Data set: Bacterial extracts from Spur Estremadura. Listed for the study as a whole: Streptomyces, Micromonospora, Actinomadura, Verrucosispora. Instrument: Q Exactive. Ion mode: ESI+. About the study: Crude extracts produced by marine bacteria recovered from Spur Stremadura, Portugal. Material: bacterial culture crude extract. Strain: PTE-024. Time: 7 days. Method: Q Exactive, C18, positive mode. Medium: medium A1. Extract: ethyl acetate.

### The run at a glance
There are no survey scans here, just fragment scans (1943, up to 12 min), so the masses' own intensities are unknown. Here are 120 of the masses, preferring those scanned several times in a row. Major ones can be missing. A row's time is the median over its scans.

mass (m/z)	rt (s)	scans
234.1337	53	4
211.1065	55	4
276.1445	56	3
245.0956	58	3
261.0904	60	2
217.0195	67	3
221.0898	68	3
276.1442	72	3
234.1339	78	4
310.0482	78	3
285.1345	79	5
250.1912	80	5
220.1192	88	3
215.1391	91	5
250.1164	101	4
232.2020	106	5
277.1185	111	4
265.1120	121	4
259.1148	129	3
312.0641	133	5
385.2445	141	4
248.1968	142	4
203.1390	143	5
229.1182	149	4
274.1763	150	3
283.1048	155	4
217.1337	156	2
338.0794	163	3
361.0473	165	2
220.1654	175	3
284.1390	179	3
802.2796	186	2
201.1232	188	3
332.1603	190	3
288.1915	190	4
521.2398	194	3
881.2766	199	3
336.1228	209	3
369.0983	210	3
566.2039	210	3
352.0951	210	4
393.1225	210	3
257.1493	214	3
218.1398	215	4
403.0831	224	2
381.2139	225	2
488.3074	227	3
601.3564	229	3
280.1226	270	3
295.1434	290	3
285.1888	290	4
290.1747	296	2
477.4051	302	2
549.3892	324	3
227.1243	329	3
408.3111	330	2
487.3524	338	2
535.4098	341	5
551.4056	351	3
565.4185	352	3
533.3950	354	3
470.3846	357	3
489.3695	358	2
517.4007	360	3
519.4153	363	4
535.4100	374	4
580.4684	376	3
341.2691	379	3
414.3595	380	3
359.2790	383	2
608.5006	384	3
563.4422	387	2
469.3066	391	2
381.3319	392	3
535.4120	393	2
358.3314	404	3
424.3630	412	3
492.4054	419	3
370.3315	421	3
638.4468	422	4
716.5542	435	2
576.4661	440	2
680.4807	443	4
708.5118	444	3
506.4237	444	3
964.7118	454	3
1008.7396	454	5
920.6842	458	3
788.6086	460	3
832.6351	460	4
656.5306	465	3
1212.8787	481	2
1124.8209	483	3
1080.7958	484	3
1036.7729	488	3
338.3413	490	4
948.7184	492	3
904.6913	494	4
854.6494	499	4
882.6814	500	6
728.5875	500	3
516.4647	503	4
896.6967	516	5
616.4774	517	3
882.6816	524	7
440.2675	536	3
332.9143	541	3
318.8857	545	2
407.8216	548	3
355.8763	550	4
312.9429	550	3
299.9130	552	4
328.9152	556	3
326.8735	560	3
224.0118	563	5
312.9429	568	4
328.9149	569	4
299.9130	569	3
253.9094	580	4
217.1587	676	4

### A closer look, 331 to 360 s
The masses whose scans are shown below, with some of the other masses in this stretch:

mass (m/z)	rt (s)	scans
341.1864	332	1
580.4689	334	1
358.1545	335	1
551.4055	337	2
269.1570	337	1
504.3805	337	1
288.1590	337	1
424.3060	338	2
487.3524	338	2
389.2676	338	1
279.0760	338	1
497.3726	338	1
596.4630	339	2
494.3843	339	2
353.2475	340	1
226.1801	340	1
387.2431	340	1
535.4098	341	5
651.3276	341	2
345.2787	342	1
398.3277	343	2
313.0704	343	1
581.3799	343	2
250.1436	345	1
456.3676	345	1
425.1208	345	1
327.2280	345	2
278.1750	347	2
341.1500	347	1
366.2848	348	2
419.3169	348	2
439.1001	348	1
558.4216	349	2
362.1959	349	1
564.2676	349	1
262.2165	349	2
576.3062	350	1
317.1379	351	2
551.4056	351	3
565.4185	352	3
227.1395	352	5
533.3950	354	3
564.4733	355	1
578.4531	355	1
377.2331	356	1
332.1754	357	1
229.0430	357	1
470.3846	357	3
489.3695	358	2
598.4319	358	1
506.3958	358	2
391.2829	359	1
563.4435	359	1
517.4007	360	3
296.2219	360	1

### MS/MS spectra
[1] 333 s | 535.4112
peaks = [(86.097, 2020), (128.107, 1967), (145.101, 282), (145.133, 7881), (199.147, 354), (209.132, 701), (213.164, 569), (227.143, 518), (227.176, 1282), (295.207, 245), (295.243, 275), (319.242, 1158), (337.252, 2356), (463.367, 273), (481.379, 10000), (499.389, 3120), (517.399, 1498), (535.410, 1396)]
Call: Assigned ions: 499.389 C31H51N2O3+, 481.379 C31H49N2O2+, 145.133 C7H17N2O+, 128.107 C7H14NO+. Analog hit: a known compound | CC(C)CCNC(=O)CCC(C)C1CCC2C3C(O)CC4CC(O)CCC4(C)C3CC(O)C12C | [M+H]+ | delta +57.0215 | +C2H3NO. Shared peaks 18, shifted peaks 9. Formula C31H54N2O5, [M+H]+. The link is tentative.

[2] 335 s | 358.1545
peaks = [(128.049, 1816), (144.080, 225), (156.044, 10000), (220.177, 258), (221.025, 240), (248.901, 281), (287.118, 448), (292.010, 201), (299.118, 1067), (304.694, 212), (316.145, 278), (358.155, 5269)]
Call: Low-mass fragments fit 128.049 C9H6N+. Candidate ion formulas, none certain: C22H20N3O2+ 0.43.

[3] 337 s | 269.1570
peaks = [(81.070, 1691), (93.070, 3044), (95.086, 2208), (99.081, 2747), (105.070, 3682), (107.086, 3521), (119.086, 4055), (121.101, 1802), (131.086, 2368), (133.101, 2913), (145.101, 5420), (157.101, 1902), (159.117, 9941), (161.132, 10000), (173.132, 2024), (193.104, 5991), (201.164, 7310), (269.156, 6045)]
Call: Fragments: 201.164 C15H21+, 161.132 C12H17+, 159.117 C12H15+. Tentative composition C15H25O2S+.

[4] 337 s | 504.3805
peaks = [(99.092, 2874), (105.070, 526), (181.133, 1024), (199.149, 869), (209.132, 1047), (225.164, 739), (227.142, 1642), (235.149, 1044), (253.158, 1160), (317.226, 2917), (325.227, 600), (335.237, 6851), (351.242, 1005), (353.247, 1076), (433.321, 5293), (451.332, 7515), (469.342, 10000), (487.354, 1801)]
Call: Neutral losses: NH3 to 487.354, H2O + NH3 to 469.342. Peaks explained: 469.342 C29H45N2O3+, 451.332 C29H43N2O2+, 433.321 C29H41N2O+, 99.092 C5H11N2+. Tentative composition C29H50N3O4+.

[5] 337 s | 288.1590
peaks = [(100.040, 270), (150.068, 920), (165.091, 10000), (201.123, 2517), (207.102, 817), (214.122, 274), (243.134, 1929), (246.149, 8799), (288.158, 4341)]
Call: Fragment formulas: 246.149 C15H20NO2+, 207.102 C12H15O3+, 165.091 C10H13O2+. Ion formula C17H22NO3+; adduct and structure open.

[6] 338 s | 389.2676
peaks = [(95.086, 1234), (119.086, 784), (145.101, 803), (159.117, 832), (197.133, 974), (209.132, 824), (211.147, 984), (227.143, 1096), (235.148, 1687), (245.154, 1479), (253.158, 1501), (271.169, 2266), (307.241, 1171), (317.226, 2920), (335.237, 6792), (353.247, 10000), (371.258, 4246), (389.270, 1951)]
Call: Fragments: 371.258 C24H35O3+, 353.247 C24H33O2+, 335.237 C24H31O+. Ion formula C24H37O4+; adduct and structure open. Likely class: Steroids and steroid derivatives.

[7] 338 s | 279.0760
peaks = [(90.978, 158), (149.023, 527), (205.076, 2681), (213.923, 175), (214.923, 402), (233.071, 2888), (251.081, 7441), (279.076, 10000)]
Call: Fragment formulas: 251.081 C15H11N2O2+, 233.071 C15H9N2O+. Ion C16H11N2O3+, likely [M+H]+ of C16H10N2O3; structure open.
Structure candidates for C16H10N2O3 [M+H]+, most likely first: 0.24 1-(furan-3-yl)-9H-pyrido[3,4-b]indole-3-carboxylic acid, O=C(O)c1cc2c([nH]c3ccccc32)c(-c2ccoc2)n1; 0.23 Dehydroxymethylflazine, O=C(O)c1cc2c([nH]c3ccccc32)c(-c2ccco2)n1; 0.04 O=C(O)C(=O)c1c[nH]c2c1ccc1c3ccccc3[nH]c12; 0.03 11-oxo-5,10-dihydroindolo[3,2-b]quinoline-9-carboxylic acid, O=C(O)c1cccc2c1[nH]c1c(=O)c3ccccc3[nH]c12; 0.46 other

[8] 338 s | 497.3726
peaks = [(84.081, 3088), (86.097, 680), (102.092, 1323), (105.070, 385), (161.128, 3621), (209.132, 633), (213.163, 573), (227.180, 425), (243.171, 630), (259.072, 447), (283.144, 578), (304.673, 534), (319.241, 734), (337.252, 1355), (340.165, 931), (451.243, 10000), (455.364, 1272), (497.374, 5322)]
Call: Neutral losses: C2H2O to 455.364. Low-mass fragments fit 102.092 C5H12NO+, 86.097 C5H12N+, 84.081 C5H10N+. Possible markers: 84.081 (lysine or pipecolate immonium).

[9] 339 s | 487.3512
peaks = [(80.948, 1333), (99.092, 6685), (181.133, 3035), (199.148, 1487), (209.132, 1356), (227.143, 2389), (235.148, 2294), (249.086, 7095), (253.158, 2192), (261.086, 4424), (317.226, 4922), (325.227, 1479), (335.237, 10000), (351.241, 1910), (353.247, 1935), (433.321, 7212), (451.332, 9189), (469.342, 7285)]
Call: Neutral losses: H2O to 469.342, 2 H2O to 451.332, 3 H2O to 433.321. Assigned product ions: 469.342 C29H45N2O3+, 451.332 C29H43N2O2+. Tentative composition C29H47N2O4+.

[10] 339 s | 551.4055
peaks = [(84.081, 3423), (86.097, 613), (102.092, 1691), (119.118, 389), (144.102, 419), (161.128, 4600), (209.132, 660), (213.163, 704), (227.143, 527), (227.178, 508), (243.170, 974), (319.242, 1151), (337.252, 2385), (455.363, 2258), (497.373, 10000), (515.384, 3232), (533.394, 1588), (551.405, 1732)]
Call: Peaks explained: 533.394 C31H53N2O5+, 515.384 C31H51N2O4+, 497.373 C31H49N2O3+, 161.128 C7H17N2O2+. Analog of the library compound (CC(CCC(=O)OCC(C)(C)N)C1CCC2C3C(O)CC4CC(O)CCC4(C)C3CC(O)C12C); mass difference +71.0371, +C3H5NO. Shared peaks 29, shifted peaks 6. Likely C31H54N2O6, observed as [M+H]+. The link is tentative.

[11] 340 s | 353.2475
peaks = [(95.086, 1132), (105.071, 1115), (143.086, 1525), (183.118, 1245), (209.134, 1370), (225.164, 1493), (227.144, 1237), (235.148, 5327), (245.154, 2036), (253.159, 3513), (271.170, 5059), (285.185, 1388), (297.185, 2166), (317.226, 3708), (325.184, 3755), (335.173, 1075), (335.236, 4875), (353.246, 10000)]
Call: Assigned product ions: 335.236 C24H31O+, 317.226 C24H29+, 271.170 C18H23O2+, 235.148 C18H19+. Ion formula C24H33O2+; adduct and structure open. Likely class: Steroids and steroid derivatives.

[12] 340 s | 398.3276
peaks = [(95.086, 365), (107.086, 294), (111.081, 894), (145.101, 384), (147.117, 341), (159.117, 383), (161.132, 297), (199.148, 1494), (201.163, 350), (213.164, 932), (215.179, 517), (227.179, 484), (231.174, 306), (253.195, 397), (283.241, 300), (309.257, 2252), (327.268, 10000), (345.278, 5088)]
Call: Assigned product ions: 345.278 C23H37O2+, 327.268 C23H35O+. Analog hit: trihydroxycholestanoic acid | CC(CCCC(C)C1CCC2C3C(O)CC4CC(O)CCC4(C)C3CC(O)C12C)C(=O)O | [M+NH4]+ | delta -70.0419 | -C4H6O. (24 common, 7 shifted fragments) Likely C23H40O4, observed as [M+NH4]+. The scaffold is a hypothesis.

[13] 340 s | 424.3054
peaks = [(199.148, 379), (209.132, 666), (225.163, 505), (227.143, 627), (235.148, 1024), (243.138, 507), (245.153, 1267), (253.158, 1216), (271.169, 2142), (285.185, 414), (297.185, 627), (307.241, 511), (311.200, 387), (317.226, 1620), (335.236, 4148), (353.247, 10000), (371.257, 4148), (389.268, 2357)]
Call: Neutral losses: H2O + NH3 to 389.268. Assigned product ions: 389.268 C24H37O4+, 371.257 C24H35O3+, 353.247 C24H33O2+, 335.236 C24H31O+. Tentatively 7-Ketodeoxycholic acid, CC(CCC(=O)O)C1CCC2C3C(=O)CC4CC(O)CCC4(C)C3CC(O)C12C (C24H38O5, [M+NH4]+). Likely class: Steroids and steroid derivatives.
Structure candidates for C24H38O5 [M+NH4]+, most likely first: 0.66 7-Ketodeoxycholic acid, CC(CCC(=O)O)C1CCC2C3C(=O)CC4CC(O)CCC4(C)C3CC(O)C12C; 0.34 other

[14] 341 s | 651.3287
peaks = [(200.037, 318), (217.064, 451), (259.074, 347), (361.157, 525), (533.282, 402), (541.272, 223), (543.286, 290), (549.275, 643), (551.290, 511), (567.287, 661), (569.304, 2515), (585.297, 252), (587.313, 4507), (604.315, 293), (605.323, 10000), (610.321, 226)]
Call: Neutral losses: CH2O2 to 605.323, CH2O2 + H2O to 587.313. Candidate ion formulas, none certain: C36H47N2O9+ 0.32.

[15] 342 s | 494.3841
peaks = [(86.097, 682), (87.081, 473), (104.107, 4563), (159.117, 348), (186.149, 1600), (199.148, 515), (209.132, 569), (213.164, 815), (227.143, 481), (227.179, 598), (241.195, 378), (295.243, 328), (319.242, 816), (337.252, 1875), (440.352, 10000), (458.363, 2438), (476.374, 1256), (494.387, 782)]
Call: Assigned ions: 440.352 C29H46NO2+, 104.107 C5H14NO+. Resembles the [M+H]+ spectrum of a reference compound (CC(CCC(=O)OCC(C)(C)N)C1CCC2C3C(O)CC4CC(O)CCC4(C)C3CC(O)C12C, m/z 480.3684); the precursor differs by +CH2. 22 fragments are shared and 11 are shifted. That gives C29H51NO5 ([M+H]+). Likely change: one more CH2 (methylated form or homolog). The link is tentative.

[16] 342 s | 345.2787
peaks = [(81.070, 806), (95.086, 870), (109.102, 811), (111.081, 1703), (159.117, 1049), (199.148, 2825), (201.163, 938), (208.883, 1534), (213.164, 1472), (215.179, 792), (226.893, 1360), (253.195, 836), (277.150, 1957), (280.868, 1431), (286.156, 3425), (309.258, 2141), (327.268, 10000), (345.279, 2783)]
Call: Elutes with scan 12, and the two masses fit one molecule, C23H40O4, as [M+NH4]+ there and [M+H-2H2O]+ here. So this ion is probably C23H37O2+.

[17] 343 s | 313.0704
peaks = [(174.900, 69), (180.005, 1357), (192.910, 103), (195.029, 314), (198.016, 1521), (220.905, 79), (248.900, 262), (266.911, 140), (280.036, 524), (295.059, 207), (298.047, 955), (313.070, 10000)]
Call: Peaks explained: 295.059 C17H11O5+, 195.029 C9H7O5+. Ion C17H13O6+, likely [M+H]+ of C17H12O6; structure open.
Structure candidates for C17H12O6 [M+H]+, most likely first: 0.49 Betavulgarin, COc1c2c(cc3occ(-c4ccccc4O)c(=O)c13)OCO2; 0.51 other

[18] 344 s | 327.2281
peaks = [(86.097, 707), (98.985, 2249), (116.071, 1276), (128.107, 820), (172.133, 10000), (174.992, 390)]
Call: Fragments: 172.133 C9H18NO2+, 128.107 C7H14NO+, 116.071 C5H10NO2+, 86.097 C5H12N+. Tentative composition C17H31N2O4+.
Structure candidates for C17H30N2O4 [M+H]+, most likely first: 0.19 CC(=O)NC(CC(C)C)C(=O)NC(CC(C)C)C(=O)C1(C)CO1; 0.81 other

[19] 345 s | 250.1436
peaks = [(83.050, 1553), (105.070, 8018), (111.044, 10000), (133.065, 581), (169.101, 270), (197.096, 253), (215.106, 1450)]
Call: Assigned product ions: 215.106 C14H15O2+, 111.044 C6H7O2+, 105.070 C8H9+, 83.050 C5H7O+. Ion formula C14H20NO3+; adduct and structure open. Likely class: Benzene and substituted derivatives.

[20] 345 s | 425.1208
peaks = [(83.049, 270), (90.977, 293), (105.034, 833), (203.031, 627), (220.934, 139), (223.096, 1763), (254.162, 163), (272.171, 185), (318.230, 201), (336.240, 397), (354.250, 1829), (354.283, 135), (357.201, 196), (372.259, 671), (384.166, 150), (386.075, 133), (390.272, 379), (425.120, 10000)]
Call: Peaks explained: 223.096 C12H15O4+, 203.031 C9H8NaO4+, 105.034 C7H5O+, 83.049 C5H7O+. Ion C21H22NaO8+, likely [M+Na]+ of C21H22O8; structure open.

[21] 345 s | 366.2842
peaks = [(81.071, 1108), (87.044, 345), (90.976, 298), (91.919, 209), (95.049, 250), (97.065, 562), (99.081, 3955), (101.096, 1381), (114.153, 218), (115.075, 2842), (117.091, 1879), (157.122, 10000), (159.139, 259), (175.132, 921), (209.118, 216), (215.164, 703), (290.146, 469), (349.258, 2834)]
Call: Fragments: 349.258 C18H37O6+, 157.122 C9H17O2+, 117.091 C6H13O2+, 115.075 C6H11O2+, 101.096 C6H13O+, 99.081 C6H11O+. Ion C18H40NO6+, likely [M+NH4]+ of C18H36O6; structure open.
Structure candidates for C18H36O6 [M+NH4]+, most likely first: 0.17 C=CCOCC(C)OCC(C)OCC(C)OCC(C)OCC(C)O; 0.11 CC1COC(C)COC(C)COC(C)COC(C)COC(C)CO1; 0.07 1,5,9,13,17,21-hexaoxacyclotetracosane, C1COCCCOCCCOCCCOCCCOCCCOC1; 0.04 C=CCOC(C)COC(C)COC(C)COC(C)COC(C)CO; 0.61 other

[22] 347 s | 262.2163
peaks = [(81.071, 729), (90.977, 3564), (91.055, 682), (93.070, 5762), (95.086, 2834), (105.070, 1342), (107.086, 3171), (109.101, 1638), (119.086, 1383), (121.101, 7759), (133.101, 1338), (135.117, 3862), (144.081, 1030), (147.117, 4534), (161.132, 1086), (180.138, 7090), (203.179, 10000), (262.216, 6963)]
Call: Peaks explained: 203.179 C15H23+, 180.138 C11H18NO+, 121.101 C9H13+, 93.070 C7H9+. Ion formula C17H28NO+; adduct and structure open.

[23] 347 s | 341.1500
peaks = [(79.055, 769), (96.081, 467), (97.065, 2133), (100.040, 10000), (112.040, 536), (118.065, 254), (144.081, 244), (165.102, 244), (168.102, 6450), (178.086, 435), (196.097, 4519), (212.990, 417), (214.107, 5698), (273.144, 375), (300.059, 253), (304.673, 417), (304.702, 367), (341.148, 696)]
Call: Assigned ions: 168.102 C9H14NO2+, 100.040 C4H6NO2+. Tentative composition C19H21N2O4+.

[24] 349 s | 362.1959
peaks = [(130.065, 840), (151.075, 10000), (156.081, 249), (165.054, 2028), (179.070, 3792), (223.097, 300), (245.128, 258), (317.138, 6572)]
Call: Fragments: 317.138 C18H21O5+, 179.070 C10H11O3+, 151.075 C9H11O2+. Ion formula C20H28NO5+; adduct and structure open.

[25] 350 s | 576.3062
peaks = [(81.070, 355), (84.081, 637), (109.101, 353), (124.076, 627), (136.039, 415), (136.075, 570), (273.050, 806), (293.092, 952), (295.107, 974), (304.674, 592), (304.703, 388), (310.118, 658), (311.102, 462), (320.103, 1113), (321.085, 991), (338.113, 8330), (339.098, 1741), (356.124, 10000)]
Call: Low-mass fragments fit 84.081 C5H10N+. Candidate ion formulas, none certain: C29H48NNaO7P+ 0.21.

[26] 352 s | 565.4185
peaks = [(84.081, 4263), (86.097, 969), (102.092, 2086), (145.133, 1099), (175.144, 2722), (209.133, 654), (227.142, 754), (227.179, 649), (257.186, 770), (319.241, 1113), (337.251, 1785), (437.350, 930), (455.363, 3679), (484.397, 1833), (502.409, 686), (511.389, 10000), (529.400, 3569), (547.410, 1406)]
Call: Neutral losses: H2O to 547.410, 2 H2O to 529.400, 3 H2O to 511.389. Fragments: 529.400 C32H53N2O4+, 511.389 C32H51N2O3+, 455.363 C29H47N2O2+, 175.144 C8H19N2O2+, 102.092 C5H12NO+, 84.081 C5H10N+. Ion C32H57N2O6+, likely [M+H]+ of C32H56N2O6; structure open.
Structure candidates for C32H56N2O6 [M+H]+, most likely first: 0.15 CCC(=O)N(O)CCCCCNC(=O)CCC(C)C1CCC2C3C(O)CC4CC(O)CCC4(C)C3CC(O)C12C (in silico); 0.85 other

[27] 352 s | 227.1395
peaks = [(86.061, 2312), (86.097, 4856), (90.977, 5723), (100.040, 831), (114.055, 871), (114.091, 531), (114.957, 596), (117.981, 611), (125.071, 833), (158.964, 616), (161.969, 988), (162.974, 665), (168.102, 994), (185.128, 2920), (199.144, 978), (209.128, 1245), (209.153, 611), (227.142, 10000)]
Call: Neutral losses: H2O to 209.128, CO to 199.144, C2H2O to 185.128. Low-mass fragments fit 114.055 C5H8NO2+, 100.040 C4H6NO2+, 86.097 C5H12N+, 86.061 C4H8NO+. Possible markers: 86.097 (leucine or isoleucine immonium).

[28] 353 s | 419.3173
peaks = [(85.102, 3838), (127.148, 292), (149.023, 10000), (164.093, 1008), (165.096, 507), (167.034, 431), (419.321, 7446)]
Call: Low-mass fragments fit 85.102 C6H13+. Candidate ion formulas, none certain: C26H43O4+ 0.30.

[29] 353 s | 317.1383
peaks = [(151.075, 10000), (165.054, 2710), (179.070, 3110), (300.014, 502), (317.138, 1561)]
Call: Assigned ions: 179.070 C10H11O3+, 165.054 C9H9O3+, 151.075 C9H11O2+. Level 2: 1,2-bis(3,4-dimethoxyphenyl)ethanone | C18H20O5 | [M+H]+ | COc1ccc(CC(=O)c2ccc(OC)c(OC)c2)cc1OC. Compound class: Stilbenes.

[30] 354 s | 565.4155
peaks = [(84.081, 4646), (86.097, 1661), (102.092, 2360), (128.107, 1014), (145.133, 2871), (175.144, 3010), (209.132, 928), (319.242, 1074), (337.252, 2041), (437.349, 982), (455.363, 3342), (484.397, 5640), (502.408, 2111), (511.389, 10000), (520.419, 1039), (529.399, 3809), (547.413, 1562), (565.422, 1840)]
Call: Low-mass fragments fit 102.092 C5H12NO+, 86.097 C5H12N+, 84.081 C5H10N+. Possible markers: 86.097 (leucine or isoleucine immonium), 84.081 (lysine or pipecolate immonium).

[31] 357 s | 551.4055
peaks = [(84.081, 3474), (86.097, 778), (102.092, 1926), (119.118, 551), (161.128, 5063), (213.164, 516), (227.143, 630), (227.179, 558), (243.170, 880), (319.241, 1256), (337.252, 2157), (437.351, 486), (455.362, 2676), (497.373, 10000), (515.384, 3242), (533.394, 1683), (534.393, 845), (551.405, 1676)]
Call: Neutral losses: H2O to 533.394, 2 H2O to 515.384, 3 H2O to 497.373. Peaks explained: 497.373 C31H49N2O3+, 161.128 C7H17N2O2+. Ion C31H55N2O6+, likely [M+H]+ of C31H54N2O6; structure open. Likely class: Steroids and steroid derivatives.
Structure candidates for C31H54N2O6 [M+H]+, most likely first: 0.44 Murecholamide, CC(=O)N(O)CCCCCNC(=O)CCC(C)C1CCC2C3C(O)CC4CC(O)CCC4(C)C3CC(O)C12C; 0.56 other

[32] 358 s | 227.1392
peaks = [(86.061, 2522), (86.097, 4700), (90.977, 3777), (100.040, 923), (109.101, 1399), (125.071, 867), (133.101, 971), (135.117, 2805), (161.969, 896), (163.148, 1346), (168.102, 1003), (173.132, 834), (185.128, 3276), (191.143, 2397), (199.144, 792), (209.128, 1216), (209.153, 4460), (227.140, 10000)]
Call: Peaks explained: 209.128 C11H17N2O2+, 185.128 C9H17N2O2+, 135.117 C10H15+, 109.101 C8H13+, 86.097 C5H12N+, 86.061 C4H8NO+. Ion C11H19N2O3+, likely [M+H]+ of C11H18N2O3; structure open. Likely class: Carboxylic acids and derivatives.

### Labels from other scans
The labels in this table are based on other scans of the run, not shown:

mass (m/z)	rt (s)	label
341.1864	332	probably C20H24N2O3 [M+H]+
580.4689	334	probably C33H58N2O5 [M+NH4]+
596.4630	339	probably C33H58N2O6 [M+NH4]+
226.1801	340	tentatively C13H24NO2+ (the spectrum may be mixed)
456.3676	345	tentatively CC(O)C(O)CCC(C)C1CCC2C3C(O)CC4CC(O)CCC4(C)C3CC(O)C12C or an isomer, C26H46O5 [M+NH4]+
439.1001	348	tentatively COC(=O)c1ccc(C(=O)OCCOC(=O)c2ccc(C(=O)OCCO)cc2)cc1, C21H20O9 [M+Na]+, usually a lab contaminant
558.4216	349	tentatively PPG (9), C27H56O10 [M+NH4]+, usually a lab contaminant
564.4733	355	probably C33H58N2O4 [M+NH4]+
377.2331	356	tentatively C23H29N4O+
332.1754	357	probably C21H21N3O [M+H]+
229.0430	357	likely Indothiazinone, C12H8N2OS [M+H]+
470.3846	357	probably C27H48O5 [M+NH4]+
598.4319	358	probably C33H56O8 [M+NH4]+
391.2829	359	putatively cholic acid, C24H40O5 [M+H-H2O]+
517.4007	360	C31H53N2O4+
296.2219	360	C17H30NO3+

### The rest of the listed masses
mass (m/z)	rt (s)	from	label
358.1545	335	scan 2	unlabelled
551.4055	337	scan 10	probably C31H54N2O6 [M+H]+
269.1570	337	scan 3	tentatively C15H25O2S+
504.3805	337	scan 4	tentatively C29H50N3O4+
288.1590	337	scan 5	C17H22NO3+
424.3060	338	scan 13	tentatively 7-Ketodeoxycholic acid, C24H38O5 [M+NH4]+
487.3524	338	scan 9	tentatively C29H47N2O4+
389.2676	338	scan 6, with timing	probably [M+H-H2O]+ of the molecule that gives 424.3060 (tentatively 7-Ketodeoxycholic acid)
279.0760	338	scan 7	probably C16H10N2O3 [M+H]+
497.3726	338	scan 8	unlabelled
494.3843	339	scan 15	probably C29H51NO5 [M+H]+
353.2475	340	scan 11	C24H33O2+
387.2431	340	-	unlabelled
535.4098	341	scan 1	probably C31H54N2O5 [M+H]+
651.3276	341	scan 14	unlabelled
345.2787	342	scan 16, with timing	probably [M+H-2H2O]+ of the molecule that gives 398.3277 (C23H40O4)
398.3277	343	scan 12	probably C23H40O4 [M+NH4]+
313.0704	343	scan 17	probably C17H12O6 [M+H]+
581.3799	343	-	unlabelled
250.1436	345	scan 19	C14H20NO3+
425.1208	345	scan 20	probably C21H22O8 [M+Na]+
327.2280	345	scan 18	tentatively C17H31N2O4+
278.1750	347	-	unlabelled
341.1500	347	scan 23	tentatively C19H21N2O4+
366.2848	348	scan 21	probably C18H36O6 [M+NH4]+
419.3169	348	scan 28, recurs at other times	unlabelled (perhaps background, or a peak's tail)
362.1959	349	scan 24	C20H28NO5+
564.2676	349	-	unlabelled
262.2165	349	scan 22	C17H28NO+
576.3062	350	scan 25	unlabelled
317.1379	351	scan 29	putatively 1,2-bis(3,4-dimethoxyphenyl)ethanone, C18H20O5 [M+H]+
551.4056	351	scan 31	probably C31H54N2O6 [M+H]+
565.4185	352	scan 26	probably C32H56N2O6 [M+H]+
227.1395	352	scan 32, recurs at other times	probably C11H18N2O3 [M+H]+ (perhaps background, or a peak's tail)
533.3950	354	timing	probably [M+H-H2O]+ of the molecule that gives 551.4056 (C31H54N2O6)
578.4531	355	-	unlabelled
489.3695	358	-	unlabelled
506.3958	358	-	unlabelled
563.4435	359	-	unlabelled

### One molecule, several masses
- At 338 s, 2 masses probably come from one molecule, tentatively 7-Ketodeoxycholic acid (C24H38O5): 424.3060 [M+NH4]+ and 389.2676 [M+H-H2O]+.
- At 343 s, 2 masses probably come from one molecule, C23H40O4: 398.3277 [M+NH4]+ and 345.2787 [M+H-2H2O]+.
- At 351 s, 2 masses probably come from one molecule, C31H54N2O6: 551.4056 [M+H]+ and 533.3950 [M+H-H2O]+.